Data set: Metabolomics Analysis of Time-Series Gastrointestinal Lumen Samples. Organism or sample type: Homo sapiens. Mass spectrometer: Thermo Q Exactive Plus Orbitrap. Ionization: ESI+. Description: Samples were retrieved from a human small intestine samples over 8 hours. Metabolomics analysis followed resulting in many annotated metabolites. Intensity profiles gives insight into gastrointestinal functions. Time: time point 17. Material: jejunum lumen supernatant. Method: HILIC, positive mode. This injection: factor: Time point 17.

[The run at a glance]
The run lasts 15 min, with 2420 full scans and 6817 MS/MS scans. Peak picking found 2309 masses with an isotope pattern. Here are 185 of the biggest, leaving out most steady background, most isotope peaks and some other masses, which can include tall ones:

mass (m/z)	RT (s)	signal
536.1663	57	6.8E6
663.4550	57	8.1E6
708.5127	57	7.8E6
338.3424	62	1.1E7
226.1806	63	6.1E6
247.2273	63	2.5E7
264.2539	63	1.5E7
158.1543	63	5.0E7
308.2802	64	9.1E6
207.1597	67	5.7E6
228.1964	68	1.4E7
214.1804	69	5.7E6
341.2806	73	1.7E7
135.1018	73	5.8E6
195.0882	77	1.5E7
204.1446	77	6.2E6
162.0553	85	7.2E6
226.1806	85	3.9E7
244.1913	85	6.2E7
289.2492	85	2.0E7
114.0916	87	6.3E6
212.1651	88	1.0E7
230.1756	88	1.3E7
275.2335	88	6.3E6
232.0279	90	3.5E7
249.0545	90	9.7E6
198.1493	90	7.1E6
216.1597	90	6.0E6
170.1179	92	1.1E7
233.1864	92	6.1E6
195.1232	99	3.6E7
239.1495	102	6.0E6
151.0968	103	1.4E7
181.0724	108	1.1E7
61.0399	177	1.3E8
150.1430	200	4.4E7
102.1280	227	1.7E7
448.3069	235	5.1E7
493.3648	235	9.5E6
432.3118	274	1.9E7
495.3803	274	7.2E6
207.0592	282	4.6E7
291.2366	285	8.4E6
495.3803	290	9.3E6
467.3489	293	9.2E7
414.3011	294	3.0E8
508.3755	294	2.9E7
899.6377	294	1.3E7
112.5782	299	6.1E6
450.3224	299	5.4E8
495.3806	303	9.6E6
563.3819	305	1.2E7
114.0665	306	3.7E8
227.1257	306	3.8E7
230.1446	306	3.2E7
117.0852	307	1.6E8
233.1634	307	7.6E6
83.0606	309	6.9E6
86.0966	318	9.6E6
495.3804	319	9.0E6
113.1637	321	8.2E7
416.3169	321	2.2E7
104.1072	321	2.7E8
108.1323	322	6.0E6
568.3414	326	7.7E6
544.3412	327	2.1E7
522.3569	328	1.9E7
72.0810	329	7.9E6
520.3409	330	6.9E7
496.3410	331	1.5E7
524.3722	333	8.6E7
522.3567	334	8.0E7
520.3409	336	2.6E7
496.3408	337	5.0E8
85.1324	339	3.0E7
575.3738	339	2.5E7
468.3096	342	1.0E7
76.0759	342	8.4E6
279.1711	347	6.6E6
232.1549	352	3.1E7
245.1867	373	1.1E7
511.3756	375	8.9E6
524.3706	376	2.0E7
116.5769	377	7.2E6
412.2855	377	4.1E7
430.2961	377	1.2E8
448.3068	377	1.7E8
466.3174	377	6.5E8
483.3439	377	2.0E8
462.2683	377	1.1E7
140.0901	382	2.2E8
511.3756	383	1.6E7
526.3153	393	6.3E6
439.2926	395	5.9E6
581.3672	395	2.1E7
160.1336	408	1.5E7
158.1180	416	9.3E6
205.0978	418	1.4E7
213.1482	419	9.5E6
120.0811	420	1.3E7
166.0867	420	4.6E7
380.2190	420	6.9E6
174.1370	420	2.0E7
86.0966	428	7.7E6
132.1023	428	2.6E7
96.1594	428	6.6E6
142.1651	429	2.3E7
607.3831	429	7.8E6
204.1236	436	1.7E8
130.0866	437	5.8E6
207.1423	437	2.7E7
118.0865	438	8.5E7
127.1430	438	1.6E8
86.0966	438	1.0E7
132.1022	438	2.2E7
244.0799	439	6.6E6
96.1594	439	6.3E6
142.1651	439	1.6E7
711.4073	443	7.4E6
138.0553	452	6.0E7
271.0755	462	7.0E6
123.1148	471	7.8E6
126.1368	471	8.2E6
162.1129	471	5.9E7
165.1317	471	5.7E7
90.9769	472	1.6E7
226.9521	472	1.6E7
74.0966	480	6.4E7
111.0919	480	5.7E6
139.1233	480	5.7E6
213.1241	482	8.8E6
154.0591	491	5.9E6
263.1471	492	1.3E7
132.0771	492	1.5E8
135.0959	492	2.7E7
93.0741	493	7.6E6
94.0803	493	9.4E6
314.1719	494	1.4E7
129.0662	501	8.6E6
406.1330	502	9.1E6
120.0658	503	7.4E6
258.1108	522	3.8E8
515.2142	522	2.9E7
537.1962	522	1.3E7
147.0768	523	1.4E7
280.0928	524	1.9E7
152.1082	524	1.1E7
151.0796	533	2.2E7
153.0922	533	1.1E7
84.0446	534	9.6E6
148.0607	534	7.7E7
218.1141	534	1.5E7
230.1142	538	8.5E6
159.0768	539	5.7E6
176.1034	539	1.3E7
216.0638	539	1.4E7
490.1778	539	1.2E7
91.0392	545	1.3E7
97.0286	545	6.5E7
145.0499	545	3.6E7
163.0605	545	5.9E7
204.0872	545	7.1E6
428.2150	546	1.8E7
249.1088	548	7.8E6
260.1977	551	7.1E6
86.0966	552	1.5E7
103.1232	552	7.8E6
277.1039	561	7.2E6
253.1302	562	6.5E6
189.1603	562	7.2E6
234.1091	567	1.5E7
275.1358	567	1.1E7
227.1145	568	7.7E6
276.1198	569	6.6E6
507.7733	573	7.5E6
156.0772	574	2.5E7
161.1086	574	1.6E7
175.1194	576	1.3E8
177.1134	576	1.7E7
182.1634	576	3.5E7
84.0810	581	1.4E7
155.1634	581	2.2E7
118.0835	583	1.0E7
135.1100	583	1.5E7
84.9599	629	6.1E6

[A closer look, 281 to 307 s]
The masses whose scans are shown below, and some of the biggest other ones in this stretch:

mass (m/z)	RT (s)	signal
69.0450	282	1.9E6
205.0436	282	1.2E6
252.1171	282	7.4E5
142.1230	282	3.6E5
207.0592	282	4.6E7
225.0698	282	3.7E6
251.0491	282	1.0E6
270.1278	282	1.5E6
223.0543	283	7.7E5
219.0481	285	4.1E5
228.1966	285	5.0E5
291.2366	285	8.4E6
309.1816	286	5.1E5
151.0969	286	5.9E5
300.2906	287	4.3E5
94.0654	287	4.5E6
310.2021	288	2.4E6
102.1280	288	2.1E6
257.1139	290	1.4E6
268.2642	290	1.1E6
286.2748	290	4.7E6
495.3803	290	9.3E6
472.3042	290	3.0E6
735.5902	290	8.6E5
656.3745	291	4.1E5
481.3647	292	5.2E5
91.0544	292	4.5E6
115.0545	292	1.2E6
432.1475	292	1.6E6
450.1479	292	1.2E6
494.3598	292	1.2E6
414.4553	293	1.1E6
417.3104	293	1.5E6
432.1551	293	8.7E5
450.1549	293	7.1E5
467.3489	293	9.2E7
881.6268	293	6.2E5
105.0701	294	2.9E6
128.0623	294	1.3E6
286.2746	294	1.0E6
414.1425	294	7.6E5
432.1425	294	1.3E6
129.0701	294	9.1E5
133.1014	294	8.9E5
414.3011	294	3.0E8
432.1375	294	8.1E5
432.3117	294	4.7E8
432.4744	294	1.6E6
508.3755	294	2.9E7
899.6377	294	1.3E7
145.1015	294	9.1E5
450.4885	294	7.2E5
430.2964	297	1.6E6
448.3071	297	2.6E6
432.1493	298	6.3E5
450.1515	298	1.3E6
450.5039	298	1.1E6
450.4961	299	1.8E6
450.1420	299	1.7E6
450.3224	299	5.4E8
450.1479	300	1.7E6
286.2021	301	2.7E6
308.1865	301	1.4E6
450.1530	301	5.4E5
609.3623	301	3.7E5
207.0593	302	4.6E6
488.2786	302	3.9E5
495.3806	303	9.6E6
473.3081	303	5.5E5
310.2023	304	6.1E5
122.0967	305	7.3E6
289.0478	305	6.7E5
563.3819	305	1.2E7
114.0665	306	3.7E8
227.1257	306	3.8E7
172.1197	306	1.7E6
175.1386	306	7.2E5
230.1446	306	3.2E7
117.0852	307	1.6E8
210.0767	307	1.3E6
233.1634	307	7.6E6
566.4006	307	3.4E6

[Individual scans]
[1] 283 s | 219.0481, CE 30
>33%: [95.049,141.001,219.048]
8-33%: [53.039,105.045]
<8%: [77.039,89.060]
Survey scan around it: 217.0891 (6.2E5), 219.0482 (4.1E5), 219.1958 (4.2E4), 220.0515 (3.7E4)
The ion is C12H11O2S+.
Fragment ions:
53.039: C4H5+ (loss of C8H6O2S)
95.049: C6H7O+ (loss of C6H4OS)
141.001: C6H5O2S+ (loss of C6H6)
219.048: precursor

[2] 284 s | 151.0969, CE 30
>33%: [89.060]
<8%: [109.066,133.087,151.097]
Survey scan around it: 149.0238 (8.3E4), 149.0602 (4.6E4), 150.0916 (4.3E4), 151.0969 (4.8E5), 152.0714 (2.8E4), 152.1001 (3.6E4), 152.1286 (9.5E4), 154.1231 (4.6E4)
C6H15O4+; most likely C6H14O4 as [M+H]+. No structure assigned.
Possible structures for C6H14O4 [M+H]+ (probability):
Triethylene glycol, OCCOCCOCCO, p=0.39
1,2-bis(methoxymethoxy)ethane, COCOCCOCOC, p=0.04
none of these, p=0.57
Fragment ions:
89.060: C4H9O2+ (loss of C2H6O2)
151.097: precursor

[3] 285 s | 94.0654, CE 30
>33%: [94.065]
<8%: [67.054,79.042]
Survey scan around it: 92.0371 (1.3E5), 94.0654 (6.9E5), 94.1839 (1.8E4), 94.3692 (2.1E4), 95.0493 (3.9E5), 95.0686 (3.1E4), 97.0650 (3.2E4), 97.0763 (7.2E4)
C6H8N+; most likely C6H7N as [M+H]+. No structure assigned.
Possible structures for C6H7N [M+H]+ (probability):
2-Methylpyridine, Cc1ccccn1, p=0.34
4-Methylpyridine, Cc1ccncc1, p=0.26
3-Methylpyridine, Cc1cccnc1, p=0.22
3-ethylidenepyrrole, CC=C1C=CN=C1, p=0.05
none of these, p=0.13
Fragment ions:
67.054: C5H7+ (loss of HCN)
79.042: C5H5N+•
94.065: precursor

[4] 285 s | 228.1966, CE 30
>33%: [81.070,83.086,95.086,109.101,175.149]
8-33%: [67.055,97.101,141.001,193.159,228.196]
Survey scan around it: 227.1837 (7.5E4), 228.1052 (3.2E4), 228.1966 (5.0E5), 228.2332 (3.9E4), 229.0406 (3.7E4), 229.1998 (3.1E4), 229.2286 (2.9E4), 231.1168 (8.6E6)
The ion is C13H26NO2+.
Fragment ions:
67.055: C5H7+ (loss of C8H19NO2)
81.070: C6H9+ (loss of C7H17NO2)
83.086: C6H11+ (loss of C7H15NO2)
95.086: C7H11+ (loss of C6H15NO2)
97.101: C7H13+ (loss of C6H13NO2)
109.101: C8H13+ (loss of C5H13NO2)
175.149: C13H19+ (loss of 2 H2O + NH3)
193.159: C13H21O+ (loss of H2O + NH3)
228.196: precursor

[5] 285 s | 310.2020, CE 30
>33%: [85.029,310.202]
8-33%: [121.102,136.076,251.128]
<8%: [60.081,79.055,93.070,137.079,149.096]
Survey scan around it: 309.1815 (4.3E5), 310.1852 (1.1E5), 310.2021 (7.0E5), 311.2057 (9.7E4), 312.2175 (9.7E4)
CAR 10:3, C17H27NO4, [M+H]+; acylcarnitine by its class-specific fragments.
Fragment ions:
60.081: C3H10N+
79.055: C6H7+
85.029: C4H5O2+
93.070: C7H9+
121.102: C9H13+ (loss of C8H15NO4)
136.076: C8H10NO+ (loss of C9H18O3)
149.096: C10H13O+ (loss of C7H15NO3)
251.128: C14H19O4+ (loss of C3H9N)
310.202: precursor

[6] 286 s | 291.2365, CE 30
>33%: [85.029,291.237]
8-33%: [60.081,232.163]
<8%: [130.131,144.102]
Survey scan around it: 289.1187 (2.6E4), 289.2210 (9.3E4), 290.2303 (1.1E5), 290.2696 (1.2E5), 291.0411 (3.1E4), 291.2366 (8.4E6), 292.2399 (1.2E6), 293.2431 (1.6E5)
Losses from the precursor: C3H9N to 232.163. Small ions: 85.029 C4H5O2+, 60.081 C3H10N+.

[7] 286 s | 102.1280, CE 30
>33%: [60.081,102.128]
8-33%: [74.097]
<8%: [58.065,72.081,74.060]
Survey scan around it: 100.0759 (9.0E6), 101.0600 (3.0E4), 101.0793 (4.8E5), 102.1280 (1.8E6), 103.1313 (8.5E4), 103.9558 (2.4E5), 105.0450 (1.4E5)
The ion is C6H16N+.
Fragment ions:
58.065: C3H8N+ (loss of C3H8)
60.081: C3H10N+ (loss of C3H6)
74.097: C4H12N+ (loss of C2H4)
102.128: precursor

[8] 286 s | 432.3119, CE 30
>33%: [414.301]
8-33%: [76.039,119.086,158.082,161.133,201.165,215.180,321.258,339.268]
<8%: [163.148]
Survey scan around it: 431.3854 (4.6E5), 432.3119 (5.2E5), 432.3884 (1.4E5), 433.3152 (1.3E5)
The ion is C26H42NO4+. Likely class: Steroids and steroid derivatives.
Fragment ions:
76.039: C2H6NO2+
119.086: C9H11+
158.082: C7H12NO3+
161.133: C12H17+
163.148: C12H19+
201.165: C15H21+
215.180: C16H23+
321.258: C24H33+
339.268: C24H35O+ (loss of C2H7NO3)
414.301: C26H40NO3+ (loss of H2O)

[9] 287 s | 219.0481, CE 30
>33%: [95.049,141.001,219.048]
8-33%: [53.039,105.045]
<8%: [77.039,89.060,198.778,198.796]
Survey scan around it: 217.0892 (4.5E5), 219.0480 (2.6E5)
C12H11O2S+; most likely C12H10O2S as [M+H]+. No structure assigned.
Possible structures for C12H10O2S [M+H]+ (probability):
Diphenylsulfone, O=S(=O)(c1ccccc1)c1ccccc1, p=0.45
none of these, p=0.55
Fragment ions:
53.039: C4H5+ (loss of C8H6O2S)
95.049: C6H7O+ (loss of C6H4OS)
141.001: C6H5O2S+ (loss of C6H6)
219.048: precursor

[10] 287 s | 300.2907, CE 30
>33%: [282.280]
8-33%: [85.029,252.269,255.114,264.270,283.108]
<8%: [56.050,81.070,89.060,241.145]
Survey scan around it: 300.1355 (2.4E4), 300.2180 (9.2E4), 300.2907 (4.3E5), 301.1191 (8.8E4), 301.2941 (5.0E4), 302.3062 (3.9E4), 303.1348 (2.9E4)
C18H38NO2+; most likely C18H37NO2 as [M+H]+. No structure assigned.
Fragment ions:
85.029: C4H5O2+
252.269: C17H34N+ (loss of CH4O2)
264.270: C18H34N+ (loss of 2 H2O)
282.280: C18H36NO+ (loss of H2O)

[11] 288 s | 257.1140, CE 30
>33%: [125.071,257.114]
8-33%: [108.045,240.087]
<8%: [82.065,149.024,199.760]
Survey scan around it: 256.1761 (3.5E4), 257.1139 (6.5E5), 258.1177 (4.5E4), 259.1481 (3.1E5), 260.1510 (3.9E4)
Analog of 5-Methyluridine (Cc1cn(C2OC(CO)C(O)C2O)c(=O)[nH]c1=O); mass difference -1.9793, +CH2 -O. Formula C11H16N2O5, [M+H]+. The formula is firmer than the structure.
Fragment ions:
82.065: C5H8N+ (loss of C6H9NO5)
108.045: C6H6NO+ (loss of C5H11NO4)
125.071: C6H9N2O+ (loss of C5H8O4)
257.114: precursor

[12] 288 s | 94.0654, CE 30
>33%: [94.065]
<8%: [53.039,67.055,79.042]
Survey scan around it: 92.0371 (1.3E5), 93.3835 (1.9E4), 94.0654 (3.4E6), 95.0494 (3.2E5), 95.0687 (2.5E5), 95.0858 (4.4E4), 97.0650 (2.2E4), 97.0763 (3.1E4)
The ion is C6H8N+.
Fragment ions:
53.039: C4H5+ (loss of C2H3N)
67.055: C5H7+ (loss of HCN)
79.042: C5H5N+•
94.065: precursor

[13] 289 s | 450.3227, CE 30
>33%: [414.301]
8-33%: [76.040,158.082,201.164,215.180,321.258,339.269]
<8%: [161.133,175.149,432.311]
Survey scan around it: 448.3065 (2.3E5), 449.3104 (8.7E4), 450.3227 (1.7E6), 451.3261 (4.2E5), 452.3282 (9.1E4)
Glycoursodeoxycholic acid, C26H43NO5, [M+H]+, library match (level 2). SMILES CC(CCC(=O)NCC(=O)O)C1CCC2C3C(O)CC4CC(O)CCC4(C)C3CCC12C Could also be glycodeoxycholic acid (CC(CCC(=O)NCC(=O)O)C1CCC2C3CCC4CC(O)CCC4(C)C3CC(O)C12C).
Fragment ions:
76.040: C2H6NO2+
158.082: C7H12NO3+
161.133: C12H17+
175.149: C13H19+
201.164: C15H21+
215.180: C16H23+
321.258: C24H33+
339.269: C24H35O+
414.301: C26H40NO3+ (loss of 2 H2O)
432.311: C26H42NO4+ (loss of H2O)

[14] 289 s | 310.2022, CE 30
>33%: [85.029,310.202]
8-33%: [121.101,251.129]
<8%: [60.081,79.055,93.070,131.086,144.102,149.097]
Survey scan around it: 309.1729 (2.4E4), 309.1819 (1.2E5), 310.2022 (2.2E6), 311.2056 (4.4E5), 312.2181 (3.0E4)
Level 3: CAR 10:3 | C17H27NO4 | [M+H]+.
Fragment ions:
60.081: C3H10N+
85.029: C4H5O2+
93.070: C7H9+
121.101: C9H13+ (loss of C8H15NO4)
149.097: C10H13O+ (loss of C7H15NO3)
251.129: C14H19O4+ (loss of C3H9N)
310.202: precursor

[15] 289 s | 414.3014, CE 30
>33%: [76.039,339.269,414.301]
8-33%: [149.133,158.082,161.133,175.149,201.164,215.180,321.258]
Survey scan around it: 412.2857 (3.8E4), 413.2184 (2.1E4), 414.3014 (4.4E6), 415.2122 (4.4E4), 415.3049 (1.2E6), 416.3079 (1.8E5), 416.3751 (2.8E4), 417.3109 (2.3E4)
Elutes with scan 8, which has this ion among its fragments, so it may be a piece broken off in the ion source. Going by this scan only: The ion is C26H40NO3+. Likely class: Steroids and steroid derivatives. May be an in-source fragment.
Fragment ions:
76.039: C2H6NO2+
149.133: C11H17+
158.082: C7H12NO3+
161.133: C12H17+
175.149: C13H19+
201.164: C15H21+
215.180: C16H23+ (loss of C10H17NO3)
321.258: C24H33+ (loss of C2H7NO3)
339.269: C24H35O+ (loss of C2H5NO2)
414.301: precursor

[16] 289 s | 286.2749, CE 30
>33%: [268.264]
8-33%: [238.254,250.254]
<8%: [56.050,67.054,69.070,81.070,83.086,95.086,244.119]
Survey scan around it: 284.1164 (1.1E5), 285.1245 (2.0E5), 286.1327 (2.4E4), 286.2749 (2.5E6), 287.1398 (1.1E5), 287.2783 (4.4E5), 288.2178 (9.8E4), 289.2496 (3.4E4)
The ion is C17H36NO2+.
Fragment ions:
56.050: C3H6N+
69.070: C5H9+
81.070: C6H9+
83.086: C6H11+
95.086: C7H11+
238.254: C16H32N+ (loss of CH4O2)
250.254: C17H32N+ (loss of 2 H2O)
268.264: C17H34NO+ (loss of H2O)

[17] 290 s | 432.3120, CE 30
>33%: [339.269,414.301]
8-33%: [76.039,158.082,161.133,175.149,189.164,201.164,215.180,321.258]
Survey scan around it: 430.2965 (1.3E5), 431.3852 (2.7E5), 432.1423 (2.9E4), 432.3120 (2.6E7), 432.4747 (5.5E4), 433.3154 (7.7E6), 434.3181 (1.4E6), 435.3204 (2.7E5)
The ion is C26H42NO4+. Likely class: Steroids and steroid derivatives. May be an in-source fragment.
Fragment ions:
76.039: C2H6NO2+
158.082: C7H12NO3+
161.133: C12H17+
175.149: C13H19+
189.164: C14H21+
201.164: C15H21+
215.180: C16H23+
321.258: C24H33+
339.269: C24H35O+ (loss of C2H7NO3)
414.301: C26H40NO3+ (loss of H2O)

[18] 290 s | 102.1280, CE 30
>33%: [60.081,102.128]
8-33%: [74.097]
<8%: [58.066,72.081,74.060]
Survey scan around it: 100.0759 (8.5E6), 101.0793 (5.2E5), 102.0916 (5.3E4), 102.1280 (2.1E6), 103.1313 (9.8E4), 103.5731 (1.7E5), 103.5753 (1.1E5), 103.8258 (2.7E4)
The ion is C6H16N+.
Fragment ions:
58.066: C3H8N+ (loss of C3H8)
60.081: C3H10N+ (loss of C3H6)
74.097: C4H12N+ (loss of C2H4)
102.128: precursor

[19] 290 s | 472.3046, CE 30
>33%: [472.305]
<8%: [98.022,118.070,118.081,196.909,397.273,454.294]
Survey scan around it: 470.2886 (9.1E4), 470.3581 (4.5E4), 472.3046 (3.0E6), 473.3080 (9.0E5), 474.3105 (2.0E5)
[M+Na]+ of C26H43NO5; best candidate, uncertain: glycodeoxycholic acid, CC(CCC(=O)NCC(=O)O)C1CCC2C3CCC4CC(O)CCC4(C)C3CC(O)C12C. Likely class: Steroids and steroid derivatives.
Possible structures for C26H43NO5 [M+Na]+ (probability):
glycodeoxycholic acid, CC(CCC(=O)NCC(=O)O)C1CCC2C3CCC4CC(O)CCC4(C)C3CC(O)C12C, p=0.55
Glycoursodeoxycholic acid, CC(CCC(=O)NCC(=O)O)C1CCC2C3C(O)CC4CC(O)CCC4(C)C3CCC12C, p=0.07
Glycohyodeoxycholic acid, CC(CCC(=O)NCC(=O)O)C1CCC2C3CC(O)C4CC(O)CCC4(C)C3CCC12C, p=0.04
none of these, p=0.34
Fragment ions:
98.022: C2H5NNaO2+
397.273: C24H38NaO3+ (loss of C2H5NO2)
454.294: C26H41NNaO4+ (loss of H2O)
472.305: precursor

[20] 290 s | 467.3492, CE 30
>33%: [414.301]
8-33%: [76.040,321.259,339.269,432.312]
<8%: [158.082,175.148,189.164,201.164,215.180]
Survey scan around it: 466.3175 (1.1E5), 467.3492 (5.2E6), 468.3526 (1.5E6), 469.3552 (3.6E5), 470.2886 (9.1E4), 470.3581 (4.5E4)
Level 3: C26H43NO5 | [M+NH4]+ | Glycoursodeoxycholic acid or isomer | CC(CCC(=O)NCC(=O)O)C1CCC2C3C(O)CC4CC(O)CCC4(C)C3CCC12C.
Fragment ions:
76.040: C2H6NO2+
158.082: C7H12NO3+
175.148: C13H19+
189.164: C14H21+
201.164: C15H21+
215.180: C16H23+
321.259: C24H33+
339.269: C24H35O+
414.301: C26H40NO3+ (loss of 2 H2O + NH3)
432.312: C26H42NO4+ (loss of H2O + NH3)

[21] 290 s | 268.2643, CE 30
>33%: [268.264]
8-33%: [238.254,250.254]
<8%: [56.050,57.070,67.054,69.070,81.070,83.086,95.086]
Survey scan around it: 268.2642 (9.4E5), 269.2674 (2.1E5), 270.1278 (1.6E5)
Comes out with scan 16, whose fragments include this mass, so it may be a piece broken off in the ion source. Without that clue: The ion is C17H34NO+.
Fragment ions:
56.050: C3H6N+
57.070: C4H9+
67.054: C5H7+
69.070: C5H9+ (loss of C12H25NO)
81.070: C6H9+ (loss of C11H25NO)
83.086: C6H11+ (loss of C11H23NO)
95.086: C7H11+ (loss of C10H23NO)
238.254: C16H32N+ (loss of CH2O)
250.254: C17H32N+ (loss of H2O)
268.264: precursor

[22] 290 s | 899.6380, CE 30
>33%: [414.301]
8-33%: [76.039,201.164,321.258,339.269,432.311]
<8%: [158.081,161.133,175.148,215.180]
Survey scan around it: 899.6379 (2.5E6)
Comes out with scan 20, and the two masses fit one molecule, C26H43NO5, as [M+NH4]+ there and [2M+H]+ here. That would make the ion C52H87N2O10+.
Fragment ions:
76.039: C2H6NO2+
158.081: C7H12NO3+
161.133: C12H17+
175.148: C13H19+
201.164: C15H21+
215.180: C16H23+
321.258: C24H33+
339.269: C24H35O+
414.301: C26H40NO3+
432.311: C26H42NO4+

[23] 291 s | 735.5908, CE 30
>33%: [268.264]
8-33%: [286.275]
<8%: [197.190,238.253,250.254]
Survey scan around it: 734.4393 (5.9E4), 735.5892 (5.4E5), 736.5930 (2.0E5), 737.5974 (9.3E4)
Ranked ion formulas (unconfirmed): C43H79N2O7+, score 0.68. Assuming C43H79N2O7+: assigned product ions: 286.275 C17H36NO2+, 268.264 C17H34NO+, 238.253 C16H32N+.

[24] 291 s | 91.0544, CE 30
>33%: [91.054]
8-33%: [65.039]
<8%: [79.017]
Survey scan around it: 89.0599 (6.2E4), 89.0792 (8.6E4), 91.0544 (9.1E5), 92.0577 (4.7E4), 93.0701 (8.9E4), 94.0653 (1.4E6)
The ion is C7H7+. This scan alone may not settle the call.
Fragment ions:
65.039: C5H5+ (loss of C2H2)
91.054: precursor

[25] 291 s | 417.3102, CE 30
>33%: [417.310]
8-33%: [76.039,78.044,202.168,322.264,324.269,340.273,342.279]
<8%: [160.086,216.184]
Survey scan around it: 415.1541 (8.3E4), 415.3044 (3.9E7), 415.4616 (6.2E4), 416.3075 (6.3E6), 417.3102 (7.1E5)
Losses from the precursor: C2H5NO2 to 342.279. Small ions: 76.039 C2H6NO2+.

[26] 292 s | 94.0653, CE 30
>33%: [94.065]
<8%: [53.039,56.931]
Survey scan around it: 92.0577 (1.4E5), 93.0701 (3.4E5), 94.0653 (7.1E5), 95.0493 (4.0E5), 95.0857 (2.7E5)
The ion is C6H8N+.
Fragment ions:
53.039: C4H5+ (loss of C2H3N)
94.065: precursor

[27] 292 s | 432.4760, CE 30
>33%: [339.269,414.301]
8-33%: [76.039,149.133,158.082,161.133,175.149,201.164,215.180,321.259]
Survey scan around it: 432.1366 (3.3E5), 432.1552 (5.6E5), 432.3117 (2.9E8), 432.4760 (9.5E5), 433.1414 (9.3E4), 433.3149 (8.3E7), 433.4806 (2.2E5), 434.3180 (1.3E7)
Small ions: 161.133 C12H17+, 158.082 C7H12NO3+, 149.133 C11H17+, 76.039 C2H6NO2+. The spectrum may be mixed.

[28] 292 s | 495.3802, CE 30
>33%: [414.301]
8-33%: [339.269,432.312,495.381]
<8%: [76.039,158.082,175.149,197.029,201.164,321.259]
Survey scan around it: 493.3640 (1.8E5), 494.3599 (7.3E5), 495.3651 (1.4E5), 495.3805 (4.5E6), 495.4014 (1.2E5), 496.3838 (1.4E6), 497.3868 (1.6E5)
C28H51N2O5+; most likely C28H47NO5 as [M+NH4]+. No structure assigned. Likely class: Steroids and steroid derivatives.
Possible structures for C28H47NO5 [M+NH4]+ (probability):
CCOC(=O)CNC(=O)CCC(C)C1CCC2C3CCC4CC(O)CCC4(C)C3CC(O)C12C, p=0.06
CCOC(=O)CNC(=O)CCC(C)C1CCC2C3C(O)CC4CC(O)CCC4(C)C3CCC12C, p=0.06
CCOC1CCC2(C)C(C1)CC(O)C1C2CCC2(C)C(C(C)CCC(=O)NCC(=O)O)CCC12 (in silico), p=0.03
none of these, p=0.85
Fragment ions:
76.039: C2H6NO2+
158.082: C7H12NO3+
201.164: C15H21+
414.301: C26H40NO3+
432.312: C26H42NO4+
495.381: precursor

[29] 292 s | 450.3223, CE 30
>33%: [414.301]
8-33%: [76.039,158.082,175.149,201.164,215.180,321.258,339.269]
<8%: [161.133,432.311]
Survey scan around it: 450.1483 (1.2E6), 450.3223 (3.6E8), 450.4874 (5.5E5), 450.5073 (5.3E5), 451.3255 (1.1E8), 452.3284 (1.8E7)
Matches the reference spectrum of Glycoursodeoxycholic acid. Formula C26H43NO5, ion [M+H]+, structure OC1CC2CC(O)CCC2(C)C2CCC3(C)C(C(C)CCC(=O)NCC(=O)O)CCC3C12. The isomer glycodeoxycholic acid (CC(CCC(=O)NCC(=O)O)C1CCC2C3CCC4CC(O)CCC4(C)C3CC(O)C12C) fits about as well.
Fragment ions:
76.039: C2H6NO2+
158.082: C7H12NO3+
161.133: C12H17+
175.149: C13H19+
201.164: C15H21+
215.180: C16H23+
321.258: C24H33+
339.269: C24H35O+
414.301: C26H40NO3+ (loss of 2 H2O)
432.311: C26H42NO4+ (loss of H2O)

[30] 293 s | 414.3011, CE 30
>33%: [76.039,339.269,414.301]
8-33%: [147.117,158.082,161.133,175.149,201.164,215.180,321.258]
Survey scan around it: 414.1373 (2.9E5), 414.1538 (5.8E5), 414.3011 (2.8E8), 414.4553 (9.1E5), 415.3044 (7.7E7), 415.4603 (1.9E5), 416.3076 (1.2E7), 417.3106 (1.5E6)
Appears at about the same time as scan 20, and the two masses fit one molecule, C26H43NO5, as [M+NH4]+ there and [M+H-2H2O]+ here. So this ion is probably C26H40NO3+.
Fragment ions:
76.039: C2H6NO2+
147.117: C11H15+
158.082: C7H12NO3+
161.133: C12H17+
175.149: C13H19+
201.164: C15H21+
215.180: C16H23+ (loss of C10H17NO3)
321.258: C24H33+ (loss of C2H7NO3)
339.269: C24H35O+ (loss of C2H5NO2)
414.301: precursor

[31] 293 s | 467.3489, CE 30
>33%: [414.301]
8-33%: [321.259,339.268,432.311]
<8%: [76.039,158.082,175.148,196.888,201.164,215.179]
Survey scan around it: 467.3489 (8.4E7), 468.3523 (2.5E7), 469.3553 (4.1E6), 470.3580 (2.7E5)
C26H47N2O5+; most likely C26H43NO5 as [M+NH4]+. No structure assigned.
Possible structures for C26H43NO5 [M+NH4]+ (probability):
Glycohyodeoxycholic acid, CC(CCC(=O)NCC(=O)O)C1CCC2C3CC(O)C4CC(O)CCC4(C)C3CCC12C, p=0.10
Glycoursodeoxycholic acid, CC(CCC(=O)NCC(=O)O)C1CCC2C3C(O)CC4CC(O)CCC4(C)C3CCC12C, p=0.09
glycodeoxycholic acid, CC(CCC(=O)NCC(=O)O)C1CCC2C3CCC4CC(O)CCC4(C)C3CC(O)C12C, p=0.07
none of these, p=0.74
Fragment ions:
76.039: C2H6NO2+
158.082: C7H12NO3+
175.148: C13H19+
201.164: C15H21+
215.179: C16H23+
321.259: C24H33+
339.268: C24H35O+
414.301: C26H40NO3+ (loss of 2 H2O + NH3)
432.311: C26H42NO4+ (loss of H2O + NH3)

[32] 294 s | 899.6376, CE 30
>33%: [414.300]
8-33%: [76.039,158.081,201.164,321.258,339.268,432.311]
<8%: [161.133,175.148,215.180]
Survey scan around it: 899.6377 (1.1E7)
Comes out with scan 20, and together they fit one molecule, C26H43NO5, as [M+NH4]+ there and [2M+H]+ here. The ion is then C52H87N2O10+.
Fragment ions:
76.039: C2H6NO2+
158.081: C7H12NO3+
161.133: C12H17+
175.148: C13H19+
201.164: C15H21+
215.180: C16H23+
321.258: C24H33+
339.268: C24H35O+
414.300: C26H40NO3+
432.311: C26H42NO4+

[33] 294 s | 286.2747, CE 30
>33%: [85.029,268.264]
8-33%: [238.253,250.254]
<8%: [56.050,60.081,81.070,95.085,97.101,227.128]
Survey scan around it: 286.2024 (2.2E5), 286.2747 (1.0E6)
The ion is C17H36NO2+.
Fragment ions:
56.050: C3H6N+
60.081: C3H10N+
81.070: C6H9+
85.029: C4H5O2+
95.085: C7H11+
97.101: C7H13+ (loss of C10H23NO2)
238.253: C16H32N+ (loss of CH4O2)
250.254: C17H32N+ (loss of 2 H2O)
268.264: C17H34NO+ (loss of H2O)

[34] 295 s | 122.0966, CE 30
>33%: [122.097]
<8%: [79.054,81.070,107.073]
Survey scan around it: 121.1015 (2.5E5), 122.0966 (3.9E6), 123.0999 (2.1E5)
The ion is C8H12N+.
Fragment ions:
79.054: C6H7+ (loss of C2H5N)
81.070: C6H9+ (loss of C2H3N)
107.073: C7H9N+•
122.097: precursor

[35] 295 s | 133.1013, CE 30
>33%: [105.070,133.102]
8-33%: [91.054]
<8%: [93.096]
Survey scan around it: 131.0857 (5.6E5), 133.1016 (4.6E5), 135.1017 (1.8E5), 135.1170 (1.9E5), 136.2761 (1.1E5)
The ion is C10H13+.
Fragment ions:
91.054: C7H7+ (loss of C3H6)
105.070: C8H9+ (loss of C2H4)
133.102: precursor

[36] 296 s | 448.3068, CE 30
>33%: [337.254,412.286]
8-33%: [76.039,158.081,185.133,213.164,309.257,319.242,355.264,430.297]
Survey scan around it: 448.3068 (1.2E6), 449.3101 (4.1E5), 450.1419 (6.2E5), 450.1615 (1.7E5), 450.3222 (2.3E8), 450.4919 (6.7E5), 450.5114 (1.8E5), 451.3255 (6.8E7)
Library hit: glycocholic acid; C26H43NO6; [M+H-H2O]+; CC(CCC(=O)NCC(=O)O)C1CCC2C3C(O)CC4CC(O)CCC4(C)C3CC(O)C12C.
Fragment ions:
76.039: C2H6NO2+
158.081: C7H12NO3+
185.133: C14H17+
213.164: C16H21+
309.257: C23H33+ (loss of C3H9NO5)
319.242: C24H31+
337.254: C24H33O+
355.264: C24H35O2+ (loss of C2H7NO3)
412.286: C26H38NO3+ (loss of 2 H2O)
430.297: C26H40NO4+ (loss of H2O)

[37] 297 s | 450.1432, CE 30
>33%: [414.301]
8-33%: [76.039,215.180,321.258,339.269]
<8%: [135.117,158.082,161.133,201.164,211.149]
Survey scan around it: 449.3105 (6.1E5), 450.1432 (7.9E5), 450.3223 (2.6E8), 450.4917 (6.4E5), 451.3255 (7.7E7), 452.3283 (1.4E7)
Small ions: 158.082 C7H12NO3+, 76.039 C2H6NO2+. The spectrum may be mixed.

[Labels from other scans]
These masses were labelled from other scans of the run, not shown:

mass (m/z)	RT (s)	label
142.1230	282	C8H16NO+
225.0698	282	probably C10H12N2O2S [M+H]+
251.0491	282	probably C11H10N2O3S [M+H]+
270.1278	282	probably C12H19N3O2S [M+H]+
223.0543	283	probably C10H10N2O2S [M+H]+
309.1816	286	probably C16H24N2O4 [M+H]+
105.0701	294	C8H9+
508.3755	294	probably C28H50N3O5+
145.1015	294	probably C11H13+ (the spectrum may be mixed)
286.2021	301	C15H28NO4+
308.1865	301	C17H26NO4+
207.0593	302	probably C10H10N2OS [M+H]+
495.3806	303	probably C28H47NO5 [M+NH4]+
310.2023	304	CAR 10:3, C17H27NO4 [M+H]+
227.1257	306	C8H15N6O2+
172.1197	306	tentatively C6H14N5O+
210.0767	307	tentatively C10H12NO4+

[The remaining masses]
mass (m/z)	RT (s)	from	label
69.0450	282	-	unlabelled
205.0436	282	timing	probably [M+H-H2O]+ of the molecule that gives 223.0543 (C10H10N2O2S)
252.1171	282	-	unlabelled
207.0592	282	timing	probably [M+H-H2O]+ of the molecule that gives 225.0698 (C10H12N2O2S)
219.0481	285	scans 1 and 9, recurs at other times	probably C12H10O2S [M+H]+ (perhaps background, or a peak's tail)
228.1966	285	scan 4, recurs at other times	C13H26NO2+ (perhaps background, or a peak's tail)
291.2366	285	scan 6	unlabelled
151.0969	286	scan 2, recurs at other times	probably C6H14O4 [M+H]+ (perhaps background, or a peak's tail)
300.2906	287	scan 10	probably C18H37NO2 [M+H]+
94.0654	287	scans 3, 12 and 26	probably C6H7N [M+H]+
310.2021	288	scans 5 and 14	CAR 10:3, C17H27NO4 [M+H]+
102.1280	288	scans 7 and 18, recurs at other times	C6H16N+ (perhaps background, or a peak's tail)
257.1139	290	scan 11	probably C11H16N2O5 [M+H]+
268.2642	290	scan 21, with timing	C17H34NO+, probably an in-source fragment of the molecule that gives 286.2748 (C17H36NO2+)
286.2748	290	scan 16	C17H36NO2+
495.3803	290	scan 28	probably C28H47NO5 [M+NH4]+
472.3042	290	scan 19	tentatively glycodeoxycholic acid, C26H43NO5 [M+Na]+
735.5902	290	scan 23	unlabelled
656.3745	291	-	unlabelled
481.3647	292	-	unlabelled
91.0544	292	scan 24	probably C7H7+
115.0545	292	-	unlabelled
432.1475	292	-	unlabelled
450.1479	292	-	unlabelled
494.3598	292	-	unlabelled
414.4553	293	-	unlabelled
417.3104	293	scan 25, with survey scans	probably an isotope peak of 414.3011
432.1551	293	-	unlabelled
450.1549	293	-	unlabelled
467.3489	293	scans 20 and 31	tentatively Glycoursodeoxycholic acid or an isomer, C26H43NO5 [M+NH4]+
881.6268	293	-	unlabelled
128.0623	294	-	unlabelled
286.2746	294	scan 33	C17H36NO2+
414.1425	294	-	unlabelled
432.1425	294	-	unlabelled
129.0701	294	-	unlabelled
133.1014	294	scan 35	C10H13+
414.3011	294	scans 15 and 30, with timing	probably [M+H-2H2O]+ of the molecule that gives 467.3489 (tentatively Glycoursodeoxycholic acid or an isomer)
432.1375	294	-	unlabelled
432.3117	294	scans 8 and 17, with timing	probably [M+H-H2O]+ of the molecule that gives 467.3489 (tentatively Glycoursodeoxycholic acid or an isomer)
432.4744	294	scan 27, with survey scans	probably an isotope peak of 432.1425
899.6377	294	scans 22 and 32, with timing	probably [2M+H]+ of the molecule that gives 467.3489 (tentatively Glycoursodeoxycholic acid or an isomer)
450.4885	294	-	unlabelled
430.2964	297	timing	probably [M+H-2H2O]+ of the molecule that gives 448.3071 (putatively glycocholic acid)
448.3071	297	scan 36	putatively glycocholic acid, C26H43NO6 [M+H-H2O]+
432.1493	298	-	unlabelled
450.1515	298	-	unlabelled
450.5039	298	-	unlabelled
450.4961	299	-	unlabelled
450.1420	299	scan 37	unlabelled
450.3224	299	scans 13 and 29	putatively Glycoursodeoxycholic acid or an isomer, C26H43NO5 [M+H]+
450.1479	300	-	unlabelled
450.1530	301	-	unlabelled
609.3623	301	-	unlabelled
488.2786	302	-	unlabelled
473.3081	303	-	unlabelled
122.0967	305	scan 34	C8H12N+
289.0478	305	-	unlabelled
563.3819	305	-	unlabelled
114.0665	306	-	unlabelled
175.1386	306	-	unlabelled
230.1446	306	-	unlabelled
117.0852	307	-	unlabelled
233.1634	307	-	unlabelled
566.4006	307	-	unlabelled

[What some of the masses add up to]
- At 282 s, 2 masses probably come from one molecule, C10H12N2O2S: 225.0698 [M+H]+ and 207.0592 [M+H-H2O]+.
- At 283 s, 2 masses probably come from one molecule, C10H10N2O2S: 223.0543 [M+H]+ and 205.0436 [M+H-H2O]+.
- At 293 s, 4 masses probably come from one molecule, tentatively Glycoursodeoxycholic acid or an isomer (C26H43NO5): 467.3489 [M+NH4]+, 432.3117 [M+H-H2O]+, 414.3011 [M+H-2H2O]+ and 899.6377 [2M+H]+.
- At 297 s, 2 masses probably come from one molecule, putatively glycocholic acid (C26H43NO6): 448.3071 [M+H-H2O]+ and 430.2964 [M+H-2H2O]+.